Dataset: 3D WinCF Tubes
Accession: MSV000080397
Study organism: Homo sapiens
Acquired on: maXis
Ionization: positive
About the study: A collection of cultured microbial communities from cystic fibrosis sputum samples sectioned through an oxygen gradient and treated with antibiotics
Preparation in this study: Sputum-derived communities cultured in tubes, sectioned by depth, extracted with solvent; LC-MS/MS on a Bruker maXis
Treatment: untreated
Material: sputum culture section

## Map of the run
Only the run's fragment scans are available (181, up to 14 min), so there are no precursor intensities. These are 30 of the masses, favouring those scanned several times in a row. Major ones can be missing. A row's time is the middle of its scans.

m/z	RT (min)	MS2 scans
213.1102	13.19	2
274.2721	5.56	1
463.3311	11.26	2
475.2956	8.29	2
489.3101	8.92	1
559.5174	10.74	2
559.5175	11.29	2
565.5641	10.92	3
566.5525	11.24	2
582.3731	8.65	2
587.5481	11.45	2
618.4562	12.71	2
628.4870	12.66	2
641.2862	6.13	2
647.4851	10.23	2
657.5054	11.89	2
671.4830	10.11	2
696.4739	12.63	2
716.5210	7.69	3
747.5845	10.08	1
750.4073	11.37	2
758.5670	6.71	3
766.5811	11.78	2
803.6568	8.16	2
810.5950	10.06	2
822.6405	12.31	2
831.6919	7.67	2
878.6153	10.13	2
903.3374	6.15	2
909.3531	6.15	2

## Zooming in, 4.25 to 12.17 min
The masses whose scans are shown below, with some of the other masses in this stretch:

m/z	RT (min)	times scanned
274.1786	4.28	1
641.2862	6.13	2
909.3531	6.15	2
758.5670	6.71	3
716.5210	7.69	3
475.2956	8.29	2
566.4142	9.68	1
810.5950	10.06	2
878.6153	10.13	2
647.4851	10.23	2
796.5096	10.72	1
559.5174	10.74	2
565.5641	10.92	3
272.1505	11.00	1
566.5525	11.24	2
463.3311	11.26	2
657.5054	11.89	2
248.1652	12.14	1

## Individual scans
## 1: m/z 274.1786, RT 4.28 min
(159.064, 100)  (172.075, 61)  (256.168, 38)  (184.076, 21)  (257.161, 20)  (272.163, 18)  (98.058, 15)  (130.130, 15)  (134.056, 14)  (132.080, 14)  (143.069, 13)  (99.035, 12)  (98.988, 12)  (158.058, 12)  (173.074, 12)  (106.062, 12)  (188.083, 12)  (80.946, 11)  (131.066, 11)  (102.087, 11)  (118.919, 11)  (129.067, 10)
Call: Best ion formula, uncertain: C17H24NO2+. Some main peaks are unassigned, so the spectrum may be mixed.

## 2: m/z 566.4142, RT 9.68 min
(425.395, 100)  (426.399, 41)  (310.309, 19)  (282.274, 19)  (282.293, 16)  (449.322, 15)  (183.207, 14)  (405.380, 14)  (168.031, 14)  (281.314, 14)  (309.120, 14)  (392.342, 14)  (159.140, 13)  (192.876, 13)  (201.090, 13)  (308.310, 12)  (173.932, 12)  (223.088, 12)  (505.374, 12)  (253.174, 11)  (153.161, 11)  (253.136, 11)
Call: Best ion formula, uncertain: C29H61NO7P+. A better scan would help confirm this. Estimated probability 0.80.
Fragment ions: 425.395 C27H53O3+ loss of C2H8NO4P | 310.309 C20H40NO+

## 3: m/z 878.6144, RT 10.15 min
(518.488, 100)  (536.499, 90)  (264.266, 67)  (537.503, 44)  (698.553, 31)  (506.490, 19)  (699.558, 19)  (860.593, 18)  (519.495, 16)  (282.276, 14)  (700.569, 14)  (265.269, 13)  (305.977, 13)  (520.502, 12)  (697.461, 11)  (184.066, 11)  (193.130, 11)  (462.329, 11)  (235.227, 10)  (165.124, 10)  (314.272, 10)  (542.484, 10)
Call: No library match. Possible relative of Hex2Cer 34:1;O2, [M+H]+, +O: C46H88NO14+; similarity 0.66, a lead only. No confident formula. Precursor loses C6H12O6 to 698.553.

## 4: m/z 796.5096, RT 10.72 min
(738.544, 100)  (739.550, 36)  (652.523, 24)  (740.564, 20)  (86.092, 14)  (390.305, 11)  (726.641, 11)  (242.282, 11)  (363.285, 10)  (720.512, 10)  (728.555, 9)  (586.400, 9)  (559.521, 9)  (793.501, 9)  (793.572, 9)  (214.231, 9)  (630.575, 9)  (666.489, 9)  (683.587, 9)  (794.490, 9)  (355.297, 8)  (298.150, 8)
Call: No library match. No confident formula.

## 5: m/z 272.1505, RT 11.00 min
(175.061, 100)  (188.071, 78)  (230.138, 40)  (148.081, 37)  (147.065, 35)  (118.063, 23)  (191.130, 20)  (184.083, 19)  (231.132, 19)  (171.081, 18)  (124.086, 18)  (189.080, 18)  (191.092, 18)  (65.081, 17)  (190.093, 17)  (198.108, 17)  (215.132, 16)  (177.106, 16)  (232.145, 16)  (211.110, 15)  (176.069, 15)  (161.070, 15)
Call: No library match. Tentative formulas, best first: C13H22NO5+ 0.19. Precursor loses C2H2O to 230.138.

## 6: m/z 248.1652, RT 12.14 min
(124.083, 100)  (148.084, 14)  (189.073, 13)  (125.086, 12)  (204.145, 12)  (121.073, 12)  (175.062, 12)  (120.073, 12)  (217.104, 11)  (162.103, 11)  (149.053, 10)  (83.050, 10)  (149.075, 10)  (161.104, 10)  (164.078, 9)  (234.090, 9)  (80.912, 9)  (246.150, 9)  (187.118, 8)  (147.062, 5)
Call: Best ion formula, uncertain: C15H22NO2+. Some main peaks are unassigned, so the spectrum may be mixed.

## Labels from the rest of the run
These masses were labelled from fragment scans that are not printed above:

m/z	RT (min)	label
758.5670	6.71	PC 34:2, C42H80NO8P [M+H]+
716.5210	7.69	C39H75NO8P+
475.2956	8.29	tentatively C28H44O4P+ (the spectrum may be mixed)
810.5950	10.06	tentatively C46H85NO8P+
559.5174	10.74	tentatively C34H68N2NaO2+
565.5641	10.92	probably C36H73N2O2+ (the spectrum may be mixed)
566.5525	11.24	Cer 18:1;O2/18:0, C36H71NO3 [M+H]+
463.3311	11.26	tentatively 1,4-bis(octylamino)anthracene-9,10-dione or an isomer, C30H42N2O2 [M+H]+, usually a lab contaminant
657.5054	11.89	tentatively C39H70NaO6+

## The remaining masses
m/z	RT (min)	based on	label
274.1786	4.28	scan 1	tentatively C17H24NO2+ (the spectrum may be mixed)
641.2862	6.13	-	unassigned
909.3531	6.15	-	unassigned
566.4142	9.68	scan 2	tentatively C29H61NO7P+
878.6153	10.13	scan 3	unassigned
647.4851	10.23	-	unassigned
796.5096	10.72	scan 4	unassigned
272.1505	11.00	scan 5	unassigned
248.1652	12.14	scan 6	tentatively C15H22NO2+ (the spectrum may be mixed)